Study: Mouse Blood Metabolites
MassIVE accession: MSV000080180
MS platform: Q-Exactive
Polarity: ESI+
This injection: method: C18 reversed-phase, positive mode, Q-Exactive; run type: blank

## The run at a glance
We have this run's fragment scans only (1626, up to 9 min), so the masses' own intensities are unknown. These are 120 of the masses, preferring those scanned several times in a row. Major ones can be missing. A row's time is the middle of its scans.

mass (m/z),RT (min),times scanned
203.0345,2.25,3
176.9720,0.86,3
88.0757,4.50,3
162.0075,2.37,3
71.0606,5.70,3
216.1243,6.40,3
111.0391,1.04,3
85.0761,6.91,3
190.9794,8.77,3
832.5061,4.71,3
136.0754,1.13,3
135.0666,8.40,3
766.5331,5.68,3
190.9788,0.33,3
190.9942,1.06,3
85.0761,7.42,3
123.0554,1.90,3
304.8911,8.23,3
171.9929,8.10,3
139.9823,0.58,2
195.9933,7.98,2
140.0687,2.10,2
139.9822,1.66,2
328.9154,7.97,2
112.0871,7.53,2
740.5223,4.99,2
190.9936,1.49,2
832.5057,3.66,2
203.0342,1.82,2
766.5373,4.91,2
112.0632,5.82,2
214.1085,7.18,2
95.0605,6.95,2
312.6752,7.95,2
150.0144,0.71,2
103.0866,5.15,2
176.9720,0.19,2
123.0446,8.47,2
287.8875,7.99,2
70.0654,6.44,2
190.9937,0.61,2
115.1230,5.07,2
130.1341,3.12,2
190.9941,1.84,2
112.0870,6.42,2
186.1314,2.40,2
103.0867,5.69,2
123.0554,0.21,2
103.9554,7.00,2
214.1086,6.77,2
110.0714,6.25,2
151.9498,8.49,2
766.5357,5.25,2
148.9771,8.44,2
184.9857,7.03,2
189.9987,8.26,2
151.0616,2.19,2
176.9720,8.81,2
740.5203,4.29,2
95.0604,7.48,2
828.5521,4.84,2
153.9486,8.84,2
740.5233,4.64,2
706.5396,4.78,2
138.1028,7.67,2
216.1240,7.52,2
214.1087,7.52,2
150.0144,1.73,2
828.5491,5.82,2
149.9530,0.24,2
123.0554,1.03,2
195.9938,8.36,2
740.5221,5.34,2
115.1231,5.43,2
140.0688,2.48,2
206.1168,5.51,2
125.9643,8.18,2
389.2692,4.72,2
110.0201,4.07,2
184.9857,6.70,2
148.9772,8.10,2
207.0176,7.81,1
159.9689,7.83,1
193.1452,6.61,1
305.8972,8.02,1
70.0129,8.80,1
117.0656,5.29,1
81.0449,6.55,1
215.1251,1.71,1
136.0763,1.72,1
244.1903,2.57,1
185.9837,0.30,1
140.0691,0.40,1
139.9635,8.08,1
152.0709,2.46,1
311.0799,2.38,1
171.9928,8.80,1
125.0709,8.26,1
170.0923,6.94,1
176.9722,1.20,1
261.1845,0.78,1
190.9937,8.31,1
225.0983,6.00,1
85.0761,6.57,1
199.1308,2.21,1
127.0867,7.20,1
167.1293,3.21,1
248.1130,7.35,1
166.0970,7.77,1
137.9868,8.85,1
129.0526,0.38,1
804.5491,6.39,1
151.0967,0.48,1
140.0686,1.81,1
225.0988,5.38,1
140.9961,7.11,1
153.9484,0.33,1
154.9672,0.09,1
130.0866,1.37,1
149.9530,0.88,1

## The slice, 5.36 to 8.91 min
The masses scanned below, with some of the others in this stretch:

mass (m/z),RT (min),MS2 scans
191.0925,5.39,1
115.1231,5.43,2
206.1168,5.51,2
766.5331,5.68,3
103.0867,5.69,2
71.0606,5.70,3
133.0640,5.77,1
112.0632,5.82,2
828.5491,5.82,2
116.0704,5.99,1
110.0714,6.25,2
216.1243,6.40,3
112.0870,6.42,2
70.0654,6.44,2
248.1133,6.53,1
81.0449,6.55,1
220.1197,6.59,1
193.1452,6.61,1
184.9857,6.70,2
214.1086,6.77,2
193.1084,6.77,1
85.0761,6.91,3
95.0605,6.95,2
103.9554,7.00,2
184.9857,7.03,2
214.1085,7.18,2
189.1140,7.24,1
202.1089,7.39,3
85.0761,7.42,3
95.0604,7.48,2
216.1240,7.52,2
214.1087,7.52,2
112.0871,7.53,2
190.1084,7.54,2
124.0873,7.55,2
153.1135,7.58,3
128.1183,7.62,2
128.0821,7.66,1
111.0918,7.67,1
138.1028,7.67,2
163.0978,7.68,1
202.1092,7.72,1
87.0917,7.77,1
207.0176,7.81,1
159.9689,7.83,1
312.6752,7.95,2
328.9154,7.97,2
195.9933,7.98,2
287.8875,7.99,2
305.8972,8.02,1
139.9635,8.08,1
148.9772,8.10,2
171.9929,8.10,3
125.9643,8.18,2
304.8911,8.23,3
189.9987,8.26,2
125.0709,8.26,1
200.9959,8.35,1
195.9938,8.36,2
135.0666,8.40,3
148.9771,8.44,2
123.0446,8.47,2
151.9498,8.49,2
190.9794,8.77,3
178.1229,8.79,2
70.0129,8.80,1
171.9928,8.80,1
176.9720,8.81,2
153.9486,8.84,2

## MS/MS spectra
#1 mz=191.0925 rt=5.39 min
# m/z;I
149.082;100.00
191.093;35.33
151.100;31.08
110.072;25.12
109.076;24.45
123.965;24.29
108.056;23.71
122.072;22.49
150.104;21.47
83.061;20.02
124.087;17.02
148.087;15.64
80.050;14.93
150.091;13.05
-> Fragment formulas: 149.082 C7H9N4+, 110.072 C5H8N3+. Likely formula C9H10N4O ([M+H]+, ion C9H11N4O+). (p = 0.88)

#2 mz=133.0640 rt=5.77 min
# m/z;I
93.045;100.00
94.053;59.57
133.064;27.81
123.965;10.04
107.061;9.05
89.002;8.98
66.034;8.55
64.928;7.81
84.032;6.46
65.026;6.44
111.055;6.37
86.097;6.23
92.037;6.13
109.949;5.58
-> Best ion formula, uncertain: C9H9O+. This spectrum alone may not be enough to confirm it. Much of the strong signal is not assigned to this ion.

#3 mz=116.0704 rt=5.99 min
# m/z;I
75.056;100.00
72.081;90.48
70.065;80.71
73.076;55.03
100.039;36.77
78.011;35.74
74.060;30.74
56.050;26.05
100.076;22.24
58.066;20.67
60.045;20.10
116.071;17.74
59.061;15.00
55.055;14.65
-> Peaks explained: 100.039 C4H6NO2+, 74.060 C3H8NO+, 72.081 C4H10N+, 70.065 C4H8N+. The ion is C5H10NO2+. (p = 1.00)

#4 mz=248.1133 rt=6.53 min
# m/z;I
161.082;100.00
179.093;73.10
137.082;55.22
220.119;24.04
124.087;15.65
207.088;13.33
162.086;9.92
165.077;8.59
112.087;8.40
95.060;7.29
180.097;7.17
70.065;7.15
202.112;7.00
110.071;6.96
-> Formula candidates: C11H14N5O2+, score 0.09. Losses from the precursor: CO to 220.119. Fragments with one fitting formula: 137.082 C6H9N4+, 124.087 C6H10N3+, 112.087 C5H10N3+, 95.060 C5H7N2+, 70.065 C4H8N+.

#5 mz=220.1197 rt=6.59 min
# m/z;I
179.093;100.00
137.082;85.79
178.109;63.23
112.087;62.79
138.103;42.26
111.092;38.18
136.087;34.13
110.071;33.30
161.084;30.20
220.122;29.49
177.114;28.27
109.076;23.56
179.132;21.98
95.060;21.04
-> Assigned product ions: 179.093 C8H11N4O+, 178.109 C8H12N5+, 137.082 C6H9N4+, 112.087 C5H10N3+. Best ion formula, uncertain: C10H14N5O+. (p = 0.69)

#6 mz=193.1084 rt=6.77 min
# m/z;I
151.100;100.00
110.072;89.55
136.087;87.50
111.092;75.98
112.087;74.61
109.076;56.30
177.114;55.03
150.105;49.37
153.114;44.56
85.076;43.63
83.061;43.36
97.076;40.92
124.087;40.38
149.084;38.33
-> Best ion formula, uncertain: C9H13N4O+. This spectrum alone may not be enough to confirm it. (p = 0.77)

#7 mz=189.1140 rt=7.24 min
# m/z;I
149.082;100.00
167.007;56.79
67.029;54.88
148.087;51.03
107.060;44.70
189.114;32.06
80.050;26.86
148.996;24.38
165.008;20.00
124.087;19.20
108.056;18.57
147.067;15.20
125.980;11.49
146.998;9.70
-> Best ion formula, uncertain: C10H13N4+. This scan alone may not settle the call. (p = 0.84)

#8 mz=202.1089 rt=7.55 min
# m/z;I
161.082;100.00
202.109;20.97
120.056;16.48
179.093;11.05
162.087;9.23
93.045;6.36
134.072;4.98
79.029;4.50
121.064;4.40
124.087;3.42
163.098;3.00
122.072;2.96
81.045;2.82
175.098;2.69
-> Fragments: 161.082 C8H9N4+, 134.072 C7H8N3+, 120.056 C6H6N3+, 93.045 C5H5N2+, 79.029 C4H3N2+. The ion is C10H12N5+. (p = 0.99)

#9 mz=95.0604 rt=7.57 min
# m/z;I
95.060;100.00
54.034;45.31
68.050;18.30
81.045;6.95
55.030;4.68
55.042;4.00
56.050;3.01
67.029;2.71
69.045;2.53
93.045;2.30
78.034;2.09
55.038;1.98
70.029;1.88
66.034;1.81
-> Fragment formulas: 81.045 C4H5N2+, 68.050 C4H6N+, 54.034 C3H4N+. The ion is C5H7N2+. (p = 0.92)

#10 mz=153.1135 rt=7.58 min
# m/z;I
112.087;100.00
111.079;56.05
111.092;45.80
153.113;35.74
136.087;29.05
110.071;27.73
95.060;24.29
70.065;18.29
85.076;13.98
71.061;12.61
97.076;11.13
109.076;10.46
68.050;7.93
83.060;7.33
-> Assigned product ions: 112.087 C5H10N3+, 111.092 C6H11N2+. The ion is C7H13N4+. (p = 0.98)

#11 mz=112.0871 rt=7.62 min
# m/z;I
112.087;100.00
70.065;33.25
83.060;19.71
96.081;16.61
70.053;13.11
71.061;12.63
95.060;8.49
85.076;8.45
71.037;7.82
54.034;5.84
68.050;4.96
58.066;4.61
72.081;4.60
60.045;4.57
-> Fragment formulas: 95.060 C5H7N2+, 85.076 C4H9N2+, 83.060 C4H7N2+, 71.061 C3H7N2+, 70.065 C4H8N+, 54.034 C3H4N+. The ion is C5H10N3+. (p = 1.00)

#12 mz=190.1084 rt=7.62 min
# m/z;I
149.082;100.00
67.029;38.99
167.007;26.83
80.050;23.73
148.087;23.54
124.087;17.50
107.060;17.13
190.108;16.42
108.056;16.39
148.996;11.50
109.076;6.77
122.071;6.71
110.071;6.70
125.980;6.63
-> Fragment formulas: 149.082 C7H9N4+, 67.029 C3H3N2+. The ion is C9H12N5+. (p = 0.99)

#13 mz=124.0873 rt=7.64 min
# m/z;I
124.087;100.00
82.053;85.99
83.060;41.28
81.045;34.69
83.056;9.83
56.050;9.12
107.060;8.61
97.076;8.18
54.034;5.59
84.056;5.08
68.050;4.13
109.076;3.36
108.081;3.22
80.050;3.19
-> Fragments: 107.060 C6H7N2+, 83.060 C4H7N2+, 81.045 C4H5N2+, 56.050 C3H6N+. The ion is C6H10N3+. (p = 1.00)

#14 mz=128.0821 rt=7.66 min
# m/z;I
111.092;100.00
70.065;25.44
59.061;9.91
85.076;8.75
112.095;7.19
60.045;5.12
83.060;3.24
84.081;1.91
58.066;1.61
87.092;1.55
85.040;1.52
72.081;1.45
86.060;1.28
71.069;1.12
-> Fragment formulas: 85.076 C4H9N2+, 70.065 C4H8N+, 60.045 C2H6NO+, 59.061 C2H7N2+. Best ion formula, uncertain: C5H10N3O+. Much of the strong signal is not assigned to this ion.

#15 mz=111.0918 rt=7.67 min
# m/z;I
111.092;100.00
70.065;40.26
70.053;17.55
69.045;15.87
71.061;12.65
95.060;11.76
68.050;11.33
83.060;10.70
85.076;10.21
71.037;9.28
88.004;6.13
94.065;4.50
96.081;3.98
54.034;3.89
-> Fragments: 71.061 C3H7N2+, 70.065 C4H8N+, 69.045 C3H5N2+. The ion is C6H11N2+. (p = 1.00)

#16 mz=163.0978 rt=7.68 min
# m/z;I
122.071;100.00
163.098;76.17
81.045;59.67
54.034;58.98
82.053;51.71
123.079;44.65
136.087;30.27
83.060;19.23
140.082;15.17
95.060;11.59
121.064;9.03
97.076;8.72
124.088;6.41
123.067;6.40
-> Fragment formulas: 122.071 C6H8N3+, 81.045 C4H5N2+. The ion is C8H11N4+. (p = 1.00)

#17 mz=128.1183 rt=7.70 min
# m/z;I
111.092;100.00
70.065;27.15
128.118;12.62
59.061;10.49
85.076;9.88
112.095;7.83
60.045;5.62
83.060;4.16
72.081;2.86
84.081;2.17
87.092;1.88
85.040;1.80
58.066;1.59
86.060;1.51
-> Fragments: 111.092 C6H11N2+, 70.065 C4H8N+, 59.061 C2H7N2+. The ion is C6H14N3+. (p = 1.00).
Possible structures for C6H13N3 [M+H]+ (probability):
- 2-(2-methyl-4,5-dihydroimidazol-1-yl)ethanamine, CC1=NCCN1CCN: 0.10
- other: 0.90

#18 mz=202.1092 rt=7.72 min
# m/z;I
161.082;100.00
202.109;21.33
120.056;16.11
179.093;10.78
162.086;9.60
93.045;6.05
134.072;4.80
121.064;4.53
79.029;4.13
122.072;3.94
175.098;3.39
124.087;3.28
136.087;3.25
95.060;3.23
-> Assigned product ions: 161.082 C8H9N4+, 134.072 C7H8N3+, 120.056 C6H6N3+, 93.045 C5H5N2+. The ion is C10H12N5+. (p = 0.99)

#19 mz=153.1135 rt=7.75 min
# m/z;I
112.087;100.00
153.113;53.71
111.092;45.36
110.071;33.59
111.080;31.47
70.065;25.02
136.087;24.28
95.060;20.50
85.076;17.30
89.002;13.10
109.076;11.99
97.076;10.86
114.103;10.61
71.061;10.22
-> Fragment formulas: 112.087 C5H10N3+, 111.092 C6H11N2+, 110.071 C5H8N3+, 70.065 C4H8N+. The ion is C7H13N4+. (p = 1.00)

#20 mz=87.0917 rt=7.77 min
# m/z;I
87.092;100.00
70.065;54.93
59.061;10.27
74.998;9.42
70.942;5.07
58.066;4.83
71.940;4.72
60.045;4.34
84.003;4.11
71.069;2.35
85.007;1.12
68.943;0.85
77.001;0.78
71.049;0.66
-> The ion is C4H11N2+. This ion alone may not settle the call. (p = 0.94)

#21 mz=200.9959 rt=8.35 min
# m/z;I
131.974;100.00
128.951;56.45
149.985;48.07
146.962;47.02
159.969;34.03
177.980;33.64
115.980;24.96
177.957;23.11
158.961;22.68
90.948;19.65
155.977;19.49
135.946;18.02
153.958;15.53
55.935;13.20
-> Likely inorganic or metal-containing ion. (p = 0.80)

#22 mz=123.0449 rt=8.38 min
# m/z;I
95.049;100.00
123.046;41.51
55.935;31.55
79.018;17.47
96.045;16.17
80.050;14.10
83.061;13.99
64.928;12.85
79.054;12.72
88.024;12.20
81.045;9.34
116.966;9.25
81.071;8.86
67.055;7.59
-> Losses from the precursor: CO to 95.049, CO2 to 79.054. Fragments with one fitting formula: 95.049 C6H7O+, 81.045 C4H5N2+, 79.054 C6H7+, 79.018 C5H3O+.

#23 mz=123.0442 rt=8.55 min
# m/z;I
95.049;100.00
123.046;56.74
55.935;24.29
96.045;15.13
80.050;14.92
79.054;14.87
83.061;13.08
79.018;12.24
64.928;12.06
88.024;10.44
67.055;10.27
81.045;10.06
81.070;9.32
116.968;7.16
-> Assigned product ions: 95.049 C6H7O+, 79.054 C6H7+, 79.018 C5H3O+. Likely formula C7H6O2 ([M+H]+, ion C7H7O2+). (p = 0.90)

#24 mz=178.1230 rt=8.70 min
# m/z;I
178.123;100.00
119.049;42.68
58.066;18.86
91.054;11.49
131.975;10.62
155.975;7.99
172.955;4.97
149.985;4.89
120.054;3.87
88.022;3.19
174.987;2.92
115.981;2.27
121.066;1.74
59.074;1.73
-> Assigned product ions: 119.049 C8H7O+, 91.054 C7H7+, 58.066 C3H8N+. The ion is C11H16NO+. (p = 0.99)

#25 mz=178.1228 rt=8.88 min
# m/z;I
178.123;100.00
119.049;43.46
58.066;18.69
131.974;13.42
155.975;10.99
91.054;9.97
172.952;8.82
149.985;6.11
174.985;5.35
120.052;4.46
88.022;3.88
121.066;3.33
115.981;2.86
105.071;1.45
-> Fragments: 119.049 C8H7O+, 91.054 C7H7+, 58.066 C3H8N+. The ion is C11H16NO+. (p = 0.99)

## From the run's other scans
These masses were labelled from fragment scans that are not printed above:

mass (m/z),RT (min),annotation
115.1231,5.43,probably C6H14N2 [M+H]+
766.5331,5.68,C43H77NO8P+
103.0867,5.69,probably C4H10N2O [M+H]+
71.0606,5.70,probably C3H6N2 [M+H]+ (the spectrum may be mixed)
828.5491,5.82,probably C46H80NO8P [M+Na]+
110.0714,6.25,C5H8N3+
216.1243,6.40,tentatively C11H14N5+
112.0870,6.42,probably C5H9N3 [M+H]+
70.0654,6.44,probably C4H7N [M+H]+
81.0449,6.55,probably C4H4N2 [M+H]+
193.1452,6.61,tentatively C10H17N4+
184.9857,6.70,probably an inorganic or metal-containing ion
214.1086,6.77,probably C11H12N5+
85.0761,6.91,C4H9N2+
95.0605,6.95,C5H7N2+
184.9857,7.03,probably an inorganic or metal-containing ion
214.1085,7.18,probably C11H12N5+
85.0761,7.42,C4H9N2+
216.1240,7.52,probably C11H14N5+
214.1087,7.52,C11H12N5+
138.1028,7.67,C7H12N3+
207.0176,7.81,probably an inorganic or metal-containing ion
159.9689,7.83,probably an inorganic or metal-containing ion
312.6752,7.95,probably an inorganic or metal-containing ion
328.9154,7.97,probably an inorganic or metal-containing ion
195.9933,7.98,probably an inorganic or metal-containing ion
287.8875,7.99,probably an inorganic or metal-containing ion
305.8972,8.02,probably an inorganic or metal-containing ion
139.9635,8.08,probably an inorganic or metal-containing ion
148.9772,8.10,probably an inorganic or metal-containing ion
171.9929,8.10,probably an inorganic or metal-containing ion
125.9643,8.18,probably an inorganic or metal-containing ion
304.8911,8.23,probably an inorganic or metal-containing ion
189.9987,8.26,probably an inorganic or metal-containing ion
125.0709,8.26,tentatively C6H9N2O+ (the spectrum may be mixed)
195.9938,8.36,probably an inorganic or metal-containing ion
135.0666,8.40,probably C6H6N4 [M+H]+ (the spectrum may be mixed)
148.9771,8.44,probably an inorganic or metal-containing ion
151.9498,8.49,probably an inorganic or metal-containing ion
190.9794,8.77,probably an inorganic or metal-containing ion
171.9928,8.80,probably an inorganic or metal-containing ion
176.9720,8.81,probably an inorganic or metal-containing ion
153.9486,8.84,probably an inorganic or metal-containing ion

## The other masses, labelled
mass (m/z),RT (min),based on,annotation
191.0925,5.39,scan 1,probably C9H10N4O [M+H]+
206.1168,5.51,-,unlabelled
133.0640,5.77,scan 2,tentatively C9H9O+ (the spectrum may be mixed)
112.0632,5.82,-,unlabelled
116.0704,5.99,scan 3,C5H10NO2+
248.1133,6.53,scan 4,unlabelled
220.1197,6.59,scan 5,tentatively C10H14N5O+
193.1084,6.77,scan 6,tentatively C9H13N4O+
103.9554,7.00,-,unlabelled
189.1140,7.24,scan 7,tentatively C10H13N4+
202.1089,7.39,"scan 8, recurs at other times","C10H12N5+ (perhaps background, or a peak's tail)"
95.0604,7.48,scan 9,C5H7N2+
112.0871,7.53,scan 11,C5H10N3+
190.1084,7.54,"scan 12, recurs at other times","C9H12N5+ (perhaps background, or a peak's tail)"
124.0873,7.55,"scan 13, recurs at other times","C6H10N3+ (perhaps background, or a peak's tail)"
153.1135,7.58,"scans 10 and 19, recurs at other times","C7H13N4+ (perhaps background, or a peak's tail)"
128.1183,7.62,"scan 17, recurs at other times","C6H14N3+ (perhaps background, or a peak's tail)"
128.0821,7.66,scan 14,tentatively C5H10N3O+ (the spectrum may be mixed)
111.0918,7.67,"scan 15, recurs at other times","C6H11N2+ (perhaps background, or a peak's tail)"
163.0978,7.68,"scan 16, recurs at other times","C8H11N4+ (perhaps background, or a peak's tail)"
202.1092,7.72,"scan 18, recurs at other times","C10H12N5+ (perhaps background, or a peak's tail)"
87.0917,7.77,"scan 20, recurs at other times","probably C4H11N2+ (perhaps background, or a peak's tail)"
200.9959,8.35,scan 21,probably an inorganic or metal-containing ion
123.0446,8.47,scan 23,probably C7H6O2 [M+H]+
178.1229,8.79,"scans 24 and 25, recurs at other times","C11H16NO+ (perhaps background, or a peak's tail)"
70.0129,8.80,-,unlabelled